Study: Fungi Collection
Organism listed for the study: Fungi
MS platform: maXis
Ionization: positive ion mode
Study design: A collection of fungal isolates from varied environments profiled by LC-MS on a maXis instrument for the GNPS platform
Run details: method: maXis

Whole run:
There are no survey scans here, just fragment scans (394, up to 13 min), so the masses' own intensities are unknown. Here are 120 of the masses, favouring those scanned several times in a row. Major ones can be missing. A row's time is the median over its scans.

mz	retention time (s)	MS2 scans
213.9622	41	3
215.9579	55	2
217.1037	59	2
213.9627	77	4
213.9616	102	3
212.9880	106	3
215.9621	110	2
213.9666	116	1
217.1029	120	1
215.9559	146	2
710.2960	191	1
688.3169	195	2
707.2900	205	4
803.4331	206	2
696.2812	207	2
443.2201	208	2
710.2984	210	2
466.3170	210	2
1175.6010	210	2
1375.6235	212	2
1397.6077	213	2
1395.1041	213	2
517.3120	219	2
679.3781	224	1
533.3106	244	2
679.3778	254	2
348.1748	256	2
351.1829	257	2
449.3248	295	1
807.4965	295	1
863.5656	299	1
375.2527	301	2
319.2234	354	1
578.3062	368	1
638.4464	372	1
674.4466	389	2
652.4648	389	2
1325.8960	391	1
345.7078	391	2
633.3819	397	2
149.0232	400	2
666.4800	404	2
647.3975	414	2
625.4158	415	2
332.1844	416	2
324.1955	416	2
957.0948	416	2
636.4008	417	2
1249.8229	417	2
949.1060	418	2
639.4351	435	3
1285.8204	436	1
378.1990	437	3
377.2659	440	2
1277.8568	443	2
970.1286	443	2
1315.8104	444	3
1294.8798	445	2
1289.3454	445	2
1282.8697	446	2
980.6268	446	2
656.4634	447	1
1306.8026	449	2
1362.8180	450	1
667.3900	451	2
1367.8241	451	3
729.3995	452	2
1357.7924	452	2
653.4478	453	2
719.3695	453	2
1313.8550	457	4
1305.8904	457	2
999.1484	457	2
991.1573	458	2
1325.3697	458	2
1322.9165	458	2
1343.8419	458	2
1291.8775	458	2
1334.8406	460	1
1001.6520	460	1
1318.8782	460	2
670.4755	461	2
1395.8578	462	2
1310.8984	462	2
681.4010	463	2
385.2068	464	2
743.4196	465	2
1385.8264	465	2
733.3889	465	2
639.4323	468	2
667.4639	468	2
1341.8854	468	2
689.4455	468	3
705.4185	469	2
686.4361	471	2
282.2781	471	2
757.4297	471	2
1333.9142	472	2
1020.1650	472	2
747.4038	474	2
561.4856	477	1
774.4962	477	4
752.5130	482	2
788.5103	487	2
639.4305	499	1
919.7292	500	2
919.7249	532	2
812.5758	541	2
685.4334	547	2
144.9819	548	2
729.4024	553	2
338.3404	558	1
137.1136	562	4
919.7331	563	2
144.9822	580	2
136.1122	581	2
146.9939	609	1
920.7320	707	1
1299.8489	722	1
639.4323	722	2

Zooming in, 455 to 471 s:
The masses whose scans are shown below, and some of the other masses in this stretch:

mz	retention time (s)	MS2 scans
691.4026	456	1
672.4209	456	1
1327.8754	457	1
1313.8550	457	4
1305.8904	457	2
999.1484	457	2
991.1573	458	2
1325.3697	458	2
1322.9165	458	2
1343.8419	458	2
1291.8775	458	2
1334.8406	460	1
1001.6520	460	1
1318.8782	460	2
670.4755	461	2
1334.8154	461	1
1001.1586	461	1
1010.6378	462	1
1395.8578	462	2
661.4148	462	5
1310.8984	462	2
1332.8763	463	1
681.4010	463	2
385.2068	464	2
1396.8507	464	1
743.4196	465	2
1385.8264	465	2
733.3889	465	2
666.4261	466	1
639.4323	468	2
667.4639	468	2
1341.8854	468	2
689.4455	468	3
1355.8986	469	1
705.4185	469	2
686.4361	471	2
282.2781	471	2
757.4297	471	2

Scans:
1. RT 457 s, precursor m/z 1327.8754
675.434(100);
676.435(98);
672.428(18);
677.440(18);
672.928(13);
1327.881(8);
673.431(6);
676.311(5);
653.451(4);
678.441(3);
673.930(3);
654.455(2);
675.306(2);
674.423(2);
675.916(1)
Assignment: The ion is C68H120N8NaO16+. This ion alone may not settle the call. Some main peaks are unassigned, so the spectrum may be mixed.

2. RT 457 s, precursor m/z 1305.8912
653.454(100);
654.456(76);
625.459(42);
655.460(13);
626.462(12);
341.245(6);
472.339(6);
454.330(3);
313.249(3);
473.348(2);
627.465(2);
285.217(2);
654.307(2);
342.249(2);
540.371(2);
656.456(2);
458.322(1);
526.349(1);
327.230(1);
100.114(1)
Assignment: The ion is C68H121N8O16+. This ion alone may not settle the call. Some main peaks are unassigned, so the spectrum may be mixed.

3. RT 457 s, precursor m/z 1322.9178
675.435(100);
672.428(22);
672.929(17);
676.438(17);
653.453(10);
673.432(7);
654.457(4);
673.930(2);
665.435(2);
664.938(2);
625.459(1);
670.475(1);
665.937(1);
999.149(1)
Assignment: The ion is C68H124N9O16+. This ion alone may not settle the call. Some main peaks are unassigned, so the spectrum may be mixed.

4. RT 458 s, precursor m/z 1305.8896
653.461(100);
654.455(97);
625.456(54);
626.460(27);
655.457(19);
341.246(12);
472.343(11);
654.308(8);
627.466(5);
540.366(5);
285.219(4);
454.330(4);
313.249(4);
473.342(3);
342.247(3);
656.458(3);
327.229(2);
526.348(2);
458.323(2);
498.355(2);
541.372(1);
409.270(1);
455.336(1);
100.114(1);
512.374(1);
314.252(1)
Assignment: The ion is C68H121N8O16+. This ion alone may not settle the call. Some main peaks are unassigned, so the spectrum may be mixed.

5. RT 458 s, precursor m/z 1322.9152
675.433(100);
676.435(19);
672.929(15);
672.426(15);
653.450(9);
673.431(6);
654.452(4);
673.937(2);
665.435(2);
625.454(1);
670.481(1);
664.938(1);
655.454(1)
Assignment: The ion is C68H124N9O16+. This ion alone may not settle the call. Some main peaks are unassigned, so the spectrum may be mixed.

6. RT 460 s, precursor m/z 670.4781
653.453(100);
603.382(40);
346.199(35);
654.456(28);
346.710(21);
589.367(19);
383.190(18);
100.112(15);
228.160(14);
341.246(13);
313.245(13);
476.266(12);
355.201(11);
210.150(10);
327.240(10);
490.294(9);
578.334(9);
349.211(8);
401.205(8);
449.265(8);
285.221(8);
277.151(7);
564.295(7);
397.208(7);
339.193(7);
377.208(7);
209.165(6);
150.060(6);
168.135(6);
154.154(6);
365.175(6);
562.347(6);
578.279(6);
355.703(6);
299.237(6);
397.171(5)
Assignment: Ion formula probably C34H64N5O8+. This ion alone may not settle the call. Confidence 0.63.
Annotated peaks: 653.453: C34H61N4O8+; 476.266: C20H38N5O8+; 449.265: C19H37N4O8+; 401.205: C17H29N4O7+; 397.208: C18H29N4O6+; 383.190: C17H27N4O6+; 313.245: C17H33N2O3+; 299.237: C21H31O+; 285.221: C20H29O+; 277.151: C10H21N4O5+; 228.160: C12H22NO3+; 210.150: C12H20NO2+; 209.165: C12H21N2O+; 100.112: C6H14N+

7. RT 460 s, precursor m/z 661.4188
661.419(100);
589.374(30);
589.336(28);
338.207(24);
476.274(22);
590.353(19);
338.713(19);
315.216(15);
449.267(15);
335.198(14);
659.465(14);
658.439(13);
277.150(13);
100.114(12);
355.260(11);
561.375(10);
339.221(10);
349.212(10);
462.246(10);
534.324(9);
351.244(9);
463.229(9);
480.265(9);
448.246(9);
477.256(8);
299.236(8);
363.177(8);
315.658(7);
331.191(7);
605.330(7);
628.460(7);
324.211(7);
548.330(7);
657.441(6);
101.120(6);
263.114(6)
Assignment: Likely formula C33H58N4O8 ([M+Na]+, ion C33H58N4NaO8+). A better scan would help confirm this. Confidence 0.78.
Annotated peaks: 661.419: C33H58N4NaO8+ precursor; 449.267: C24H37N2O6+
Candidates for C33H58N4O8 [M+Na]+, with the chance of each: CC(C)CC1NC(=O)C(C(C)C)NC(=O)CC(C)COC(=O)C(CC(C)C)N(C)C(=O)C(C(C)C)NC(=O)C(C(C)C)OC1=O 11%; Sporidesmolide-I, CC(C)CC1N=C(O)C(C(C)C)N=C(O)C(C(C)C)OC(=O)C(CC(C)C)N(C)C(=O)C(C(C)C)N=C(O)C(C(C)C)OC1=O 3%; other 86%

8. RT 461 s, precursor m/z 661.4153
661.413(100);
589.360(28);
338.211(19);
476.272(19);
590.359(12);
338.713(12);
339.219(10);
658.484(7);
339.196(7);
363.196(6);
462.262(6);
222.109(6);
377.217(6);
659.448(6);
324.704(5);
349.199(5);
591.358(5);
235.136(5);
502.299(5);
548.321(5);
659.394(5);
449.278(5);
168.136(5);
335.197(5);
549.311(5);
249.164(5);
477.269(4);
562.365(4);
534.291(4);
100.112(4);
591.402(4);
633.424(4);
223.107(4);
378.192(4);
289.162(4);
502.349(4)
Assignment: Likely formula C33H58N4O8 ([M+Na]+, ion C33H58N4NaO8+). Confidence 0.86. Class: Peptidomimetics. A better scan would help confirm this.
Annotated peaks: 661.413: C33H58N4NaO8+ precursor; 633.424: C32H58N4NaO7+; 449.278: C23H37N4O5+; 249.164: C19H21+; 168.136: C8H19NNaO+; 100.112: C6H14N+
Candidates for C33H58N4O8 [M+Na]+, with the chance of each: CC(C)CC1NC(=O)C(C(C)C)NC(=O)CC(C)COC(=O)C(CC(C)C)N(C)C(=O)C(C(C)C)NC(=O)C(C(C)C)OC1=O 12%; Sporidesmolide-I, CC(C)CC1N=C(O)C(C(C)C)N=C(O)C(C(C)C)OC(=O)C(CC(C)C)N(C)C(=O)C(C(C)C)N=C(O)C(C(C)C)OC1=O 4%; other 84%

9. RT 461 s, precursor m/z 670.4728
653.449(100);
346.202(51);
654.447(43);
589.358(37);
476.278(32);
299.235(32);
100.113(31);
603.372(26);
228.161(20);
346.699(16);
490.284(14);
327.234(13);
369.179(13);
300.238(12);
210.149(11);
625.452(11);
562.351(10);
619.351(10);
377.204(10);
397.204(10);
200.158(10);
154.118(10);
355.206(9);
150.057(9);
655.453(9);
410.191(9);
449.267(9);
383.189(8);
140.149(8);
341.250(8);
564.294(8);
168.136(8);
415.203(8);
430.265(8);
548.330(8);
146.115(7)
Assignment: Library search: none. Formula candidates: C39H64N3O6+ 0.19. Losses from the precursor: NH3 to 653.449, CH3NO to 625.452. By mass alone: 100.113 C6H14N+.

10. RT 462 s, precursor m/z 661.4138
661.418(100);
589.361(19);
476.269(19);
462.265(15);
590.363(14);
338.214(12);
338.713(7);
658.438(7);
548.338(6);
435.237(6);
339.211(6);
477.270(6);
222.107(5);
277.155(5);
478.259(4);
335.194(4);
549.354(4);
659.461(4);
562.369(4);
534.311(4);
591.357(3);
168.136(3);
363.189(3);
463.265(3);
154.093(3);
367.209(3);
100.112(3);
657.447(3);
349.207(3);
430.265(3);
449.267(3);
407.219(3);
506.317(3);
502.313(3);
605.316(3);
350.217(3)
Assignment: Ion formula probably C33H58N4NaO8+. Confidence 0.58.
Annotated peaks: 661.418: C33H58N4NaO8+ precursor; 478.259: C24H36N3O7+; 476.269: C23H39N3NaO6+; 449.267: C24H37N2O6+; 222.107: C7H16N3O5+; 168.136: C8H19NNaO+; 100.112: C6H14N+
Candidates for C33H58N4O8 [M+Na]+, with the chance of each: CC(C)CC1NC(=O)C(C(C)C)NC(=O)CC(C)COC(=O)C(CC(C)C)N(C)C(=O)C(C(C)C)NC(=O)C(C(C)C)OC1=O 21%; Sporidesmolide-I, CC(C)CC1N=C(O)C(C(C)C)N=C(O)C(C(C)C)OC(=O)C(CC(C)C)N(C)C(=O)C(C(C)C)N=C(O)C(C(C)C)OC1=O 9%; other 70%

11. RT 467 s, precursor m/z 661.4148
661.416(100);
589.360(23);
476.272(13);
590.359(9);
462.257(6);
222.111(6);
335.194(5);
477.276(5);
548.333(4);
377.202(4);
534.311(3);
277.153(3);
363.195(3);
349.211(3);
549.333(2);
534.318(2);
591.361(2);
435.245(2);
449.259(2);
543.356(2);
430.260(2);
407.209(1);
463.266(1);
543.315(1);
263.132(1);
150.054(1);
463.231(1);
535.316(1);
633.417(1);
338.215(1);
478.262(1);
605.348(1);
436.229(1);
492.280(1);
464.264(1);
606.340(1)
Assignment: Likely formula C33H58N4O8 ([M+Na]+, ion C33H58N4NaO8+). Confidence 0.90. Class: Peptidomimetics.
Annotated peaks: 661.416: C33H58N4NaO8+ precursor; 633.417: C32H58N4NaO7+; 605.348: C29H50N4NaO8+; 338.215: C15H32NO7+
Candidates for C33H58N4O8 [M+Na]+, with the chance of each: CC(C)CC1NC(=O)C(C(C)C)NC(=O)CC(C)COC(=O)C(CC(C)C)N(C)C(=O)C(C(C)C)NC(=O)C(C(C)C)OC1=O 7%; Sporidesmolide-I, CC(C)CC1N=C(O)C(C(C)C)N=C(O)C(C(C)C)OC(=O)C(CC(C)C)N(C)C(=O)C(C(C)C)N=C(O)C(C(C)C)OC1=O 5%; other 88%

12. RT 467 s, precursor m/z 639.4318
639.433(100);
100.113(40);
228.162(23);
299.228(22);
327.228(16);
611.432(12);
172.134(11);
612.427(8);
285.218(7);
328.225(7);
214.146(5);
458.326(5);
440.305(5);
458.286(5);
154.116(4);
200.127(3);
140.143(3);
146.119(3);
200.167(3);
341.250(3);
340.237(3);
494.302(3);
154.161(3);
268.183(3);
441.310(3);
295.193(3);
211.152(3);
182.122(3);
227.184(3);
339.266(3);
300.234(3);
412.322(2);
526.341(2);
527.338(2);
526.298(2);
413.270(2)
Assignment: Likely formula C33H58N4O8 ([M+H]+, ion C33H59N4O8+). Confidence 0.92. Class: Peptidomimetics.
Annotated peaks: 639.433: C33H59N4O8+ precursor; 612.427: C32H58N3O8+; 611.432: C32H59N4O7+; 526.341: C28H48NO8+; 458.286: C22H40N3O7+; 441.310: C22H41N4O5+; 412.322: C27H42NO2+; 341.250: C23H33O2+; 340.237: C21H30N3O+; 327.228: C17H31N2O4+; 300.234: C20H30NO+; 285.218: C15H29N2O3+; 268.183: C17H22N3+; 227.184: C11H23N4O+; 200.127: C10H18NO3+; 172.134: C9H18NO2+; 146.119: C7H16NO2+; 140.143: C9H18N+; 100.113: C6H14N+

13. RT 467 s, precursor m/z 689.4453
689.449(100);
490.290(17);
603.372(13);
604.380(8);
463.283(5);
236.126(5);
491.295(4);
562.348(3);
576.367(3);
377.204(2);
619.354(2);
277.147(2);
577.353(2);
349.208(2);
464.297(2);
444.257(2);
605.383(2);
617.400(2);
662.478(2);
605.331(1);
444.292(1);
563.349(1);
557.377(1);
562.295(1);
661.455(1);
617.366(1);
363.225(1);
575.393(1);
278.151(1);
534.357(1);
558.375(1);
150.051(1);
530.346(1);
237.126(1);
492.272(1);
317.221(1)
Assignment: Ion formula probably C35H62N4NaO8+. Confidence 0.65. Class: Peptidomimetics.
Annotated peaks: 689.449: C35H62N4NaO8+ precursor; 661.455: C34H62N4NaO7+; 463.283: C25H39N2O6+; 150.051: C3H8N3O4+
Candidates for C35H62N4O8 [M+Na]+, with the chance of each: Sporidesmolide V, CCC(C)C1N=C(O)C(C(C)C)OC(=O)C(CC(C)C)N(C)C(=O)C(C(C)C)N=C(O)C(CC(C)C)OC(=O)C(CC(C)C)N=C1O 20%; CCC(C)C1NC(=O)C(C(C)C)OC(=O)C(C(C)CC)N(C)C(=O)C(C(C)C)NC(=O)C(C(C)CC)OC(=O)C(CC(C)C)NC1=O 11%; other 69%

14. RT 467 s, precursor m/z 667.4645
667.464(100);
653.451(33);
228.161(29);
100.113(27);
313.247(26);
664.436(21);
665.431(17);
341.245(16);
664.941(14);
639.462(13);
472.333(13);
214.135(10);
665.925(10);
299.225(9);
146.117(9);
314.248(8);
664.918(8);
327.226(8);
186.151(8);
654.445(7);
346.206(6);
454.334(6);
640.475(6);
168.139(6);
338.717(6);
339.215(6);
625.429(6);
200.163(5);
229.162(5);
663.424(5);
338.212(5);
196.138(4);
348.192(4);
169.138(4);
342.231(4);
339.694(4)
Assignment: [M+H]+ of C35H62N4O8; probably Sporidesmolide V, CCC(C)C1N=C(O)C(C(C)C)OC(=O)C(CC(C)C)N(C)C(=O)C(C(C)C)N=C(O)C(CC(C)C)OC(=O)C(CC(C)C)N=C1O or a near isomer. Confidence 0.72.
Annotated peaks: 667.464: C35H63N4O8+ precursor; 653.451: C34H61N4O8+; 454.334: C22H48NO8+; 338.212: C22H28NO2+; 313.247: C17H33N2O3+; 299.225: C18H27N4+; 228.161: C12H22NO3+; 200.163: C11H22NO2+; 168.139: C10H18NO+; 146.117: C7H16NO2+; 100.113: C6H14N+

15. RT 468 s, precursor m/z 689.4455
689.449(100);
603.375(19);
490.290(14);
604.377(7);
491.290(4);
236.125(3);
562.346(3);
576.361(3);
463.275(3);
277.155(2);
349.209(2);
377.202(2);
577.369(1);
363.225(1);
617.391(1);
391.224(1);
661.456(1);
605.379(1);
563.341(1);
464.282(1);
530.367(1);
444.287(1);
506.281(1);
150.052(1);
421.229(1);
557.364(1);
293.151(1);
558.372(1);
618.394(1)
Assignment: Elutes with scan 14, and together they fit one molecule, C35H62N4O8, as [M+H]+ there and [M+Na]+ here. The ion is then C35H62N4NaO8+.
Annotated peaks: 689.449: C35H62N4NaO8+ precursor; 661.456: C34H62N4NaO7+
Candidates for C35H62N4O8 [M+Na]+, with the chance of each: Sporidesmolide V, CCC(C)C1N=C(O)C(C(C)C)OC(=O)C(CC(C)C)N(C)C(=O)C(C(C)C)N=C(O)C(CC(C)C)OC(=O)C(CC(C)C)N=C1O 20%; CCC(C)C1NC(=O)C(C(C)C)OC(=O)C(C(C)CC)N(C)C(=O)C(C(C)C)NC(=O)C(C(C)CC)OC(=O)C(CC(C)C)NC1=O 11%; other 69%

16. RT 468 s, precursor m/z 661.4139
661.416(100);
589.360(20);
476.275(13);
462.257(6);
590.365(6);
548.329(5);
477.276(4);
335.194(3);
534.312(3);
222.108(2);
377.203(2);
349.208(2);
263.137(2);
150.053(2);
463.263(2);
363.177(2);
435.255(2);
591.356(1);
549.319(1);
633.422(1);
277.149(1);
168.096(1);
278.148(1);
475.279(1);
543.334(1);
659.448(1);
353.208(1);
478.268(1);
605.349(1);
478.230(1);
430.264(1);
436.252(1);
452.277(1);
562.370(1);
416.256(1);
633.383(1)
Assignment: Likely formula C33H58N4O8 ([M+Na]+, ion C33H58N4NaO8+). Confidence 0.90. Class: Peptidomimetics.
Annotated peaks: 661.416: C33H58N4NaO8+ precursor; 633.422: C32H58N4NaO7+; 633.383: C31H54N4NaO8+; 605.349: C29H50N4NaO8+; 416.256: C23H34N3O4+
Candidates for C33H58N4O8 [M+Na]+, with the chance of each: CC(C)CC1NC(=O)C(C(C)C)NC(=O)CC(C)COC(=O)C(CC(C)C)N(C)C(=O)C(C(C)C)NC(=O)C(C(C)C)OC1=O 7%; Sporidesmolide-I, CC(C)CC1N=C(O)C(C(C)C)N=C(O)C(C(C)C)OC(=O)C(CC(C)C)N(C)C(=O)C(C(C)C)N=C(O)C(C(C)C)OC1=O 5%; other 88%

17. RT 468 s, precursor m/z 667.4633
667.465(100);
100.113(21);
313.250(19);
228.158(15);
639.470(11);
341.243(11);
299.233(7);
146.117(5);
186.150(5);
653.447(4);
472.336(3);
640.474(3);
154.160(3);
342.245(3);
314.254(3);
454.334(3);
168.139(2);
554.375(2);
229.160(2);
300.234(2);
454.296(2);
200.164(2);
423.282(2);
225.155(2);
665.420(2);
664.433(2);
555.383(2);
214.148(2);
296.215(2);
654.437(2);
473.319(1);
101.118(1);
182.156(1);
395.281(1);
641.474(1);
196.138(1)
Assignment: [M+H]+ of C35H62N4O8; probably Sporidesmolide V, CCC(C)C1N=C(O)C(C(C)C)OC(=O)C(CC(C)C)N(C)C(=O)C(C(C)C)N=C(O)C(CC(C)C)OC(=O)C(CC(C)C)N=C1O or a near isomer. Confidence 0.71. Class: Peptidomimetics.
Annotated peaks: 667.465: C35H63N4O8+ precursor; 653.447: C34H61N4O8+; 639.470: C34H63N4O7+; 554.375: C29H52N3O7+; 473.319: C24H45N2O7+; 454.334: C22H48NO8+; 395.281: C23H39O5+; 299.233: C16H31N2O3+; 296.215: C12H30N3O5+; 225.155: C7H21N4O4+; 200.164: C11H22NO2+; 186.150: C10H20NO2+; 182.156: C11H20NO+; 168.139: C10H18NO+; 154.160: C10H20N+; 146.117: C7H16NO2+; 100.113: C6H14N+

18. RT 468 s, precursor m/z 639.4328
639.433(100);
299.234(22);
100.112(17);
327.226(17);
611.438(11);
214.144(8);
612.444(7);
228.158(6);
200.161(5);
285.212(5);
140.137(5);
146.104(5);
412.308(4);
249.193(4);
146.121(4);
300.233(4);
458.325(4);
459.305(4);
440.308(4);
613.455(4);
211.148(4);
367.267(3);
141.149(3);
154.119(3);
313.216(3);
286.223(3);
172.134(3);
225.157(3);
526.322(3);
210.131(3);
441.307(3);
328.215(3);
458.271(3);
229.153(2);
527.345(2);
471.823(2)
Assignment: Ion formula probably C33H59N4O8+. Confidence 0.57.
Annotated peaks: 639.433: C33H59N4O8+ precursor; 611.438: C32H59N4O7+; 526.322: C30H44N3O5+; 458.271: C23H40NO8+; 441.307: C22H41N4O5+; 412.308: C23H42NO5+; 313.216: C21H29O2+; 300.233: C20H30NO+; 249.193: C10H25N4O3+; 229.153: C11H21N2O3+; 228.158: C12H22NO3+; 225.157: C7H21N4O4+; 214.144: C11H20NO3+; 211.148: C16H19+; 172.134: C9H18NO2+; 100.112: C6H14N+
Candidates for C33H58N4O8 [M+H]+, with the chance of each: CC(C)CC1NC(=O)C(C(C)C)NC(=O)CC(C)COC(=O)C(CC(C)C)N(C)C(=O)C(C(C)C)NC(=O)C(C(C)C)OC1=O 38%; Sporidesmolide-I, CC(C)CC1N=C(O)C(C(C)C)N=C(O)C(C(C)C)OC(=O)C(CC(C)C)N(C)C(=O)C(C(C)C)N=C(O)C(C(C)C)OC1=O 13%; other 49%

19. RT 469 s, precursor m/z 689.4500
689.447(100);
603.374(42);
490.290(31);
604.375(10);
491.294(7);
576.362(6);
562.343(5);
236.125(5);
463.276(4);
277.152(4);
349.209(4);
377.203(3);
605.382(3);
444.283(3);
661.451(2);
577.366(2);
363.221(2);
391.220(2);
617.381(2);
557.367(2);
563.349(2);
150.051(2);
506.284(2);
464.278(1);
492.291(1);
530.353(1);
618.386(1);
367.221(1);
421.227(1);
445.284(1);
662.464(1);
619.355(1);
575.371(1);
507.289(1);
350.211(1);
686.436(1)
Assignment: Appears at about the same time as scan 14, and the two masses fit one molecule, C35H62N4O8, as [M+H]+ there and [M+Na]+ here. The ion is then C35H62N4NaO8+.

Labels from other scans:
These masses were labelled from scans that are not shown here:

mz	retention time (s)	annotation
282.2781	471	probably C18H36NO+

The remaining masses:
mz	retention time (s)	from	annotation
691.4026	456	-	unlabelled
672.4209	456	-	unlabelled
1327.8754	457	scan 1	probably C68H120N8NaO16+ (the spectrum may be mixed)
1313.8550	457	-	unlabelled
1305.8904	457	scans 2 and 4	probably C68H121N8O16+ (the spectrum may be mixed)
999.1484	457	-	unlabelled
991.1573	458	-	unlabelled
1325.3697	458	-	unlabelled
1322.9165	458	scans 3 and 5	probably C68H124N9O16+ (the spectrum may be mixed)
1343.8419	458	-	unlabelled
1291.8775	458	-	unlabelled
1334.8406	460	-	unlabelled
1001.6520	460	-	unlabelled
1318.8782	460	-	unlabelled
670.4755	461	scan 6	tentatively C34H64N5O8+
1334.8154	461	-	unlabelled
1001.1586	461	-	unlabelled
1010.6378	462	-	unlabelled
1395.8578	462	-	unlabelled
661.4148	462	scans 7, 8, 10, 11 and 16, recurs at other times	probably C33H58N4O8 [M+Na]+ (perhaps background, or a peak's tail)
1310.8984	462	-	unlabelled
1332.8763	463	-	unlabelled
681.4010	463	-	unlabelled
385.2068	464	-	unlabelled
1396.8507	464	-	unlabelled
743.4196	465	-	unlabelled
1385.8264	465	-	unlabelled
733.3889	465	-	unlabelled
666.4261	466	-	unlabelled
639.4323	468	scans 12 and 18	probably C33H58N4O8 [M+H]+
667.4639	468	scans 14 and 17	likely Sporidesmolide V or an isomer, C35H62N4O8 [M+H]+
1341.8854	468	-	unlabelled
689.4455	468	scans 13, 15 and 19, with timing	probably [M+Na]+ of the molecule that gives 667.4639 (likely Sporidesmolide V or an isomer)
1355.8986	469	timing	probably [2M+Na]+ of the molecule that gives 667.4639 (likely Sporidesmolide V or an isomer)
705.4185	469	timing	probably [M+K]+ of the molecule that gives 667.4639 (likely Sporidesmolide V or an isomer)
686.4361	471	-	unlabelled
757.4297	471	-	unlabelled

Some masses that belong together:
- At 468 s, 4 masses probably come from one molecule, likely Sporidesmolide V or an isomer (C35H62N4O8): 667.4639 [M+H]+, 689.4455 [M+Na]+, 705.4185 [M+K]+ and 1355.8986 [2M+Na]+.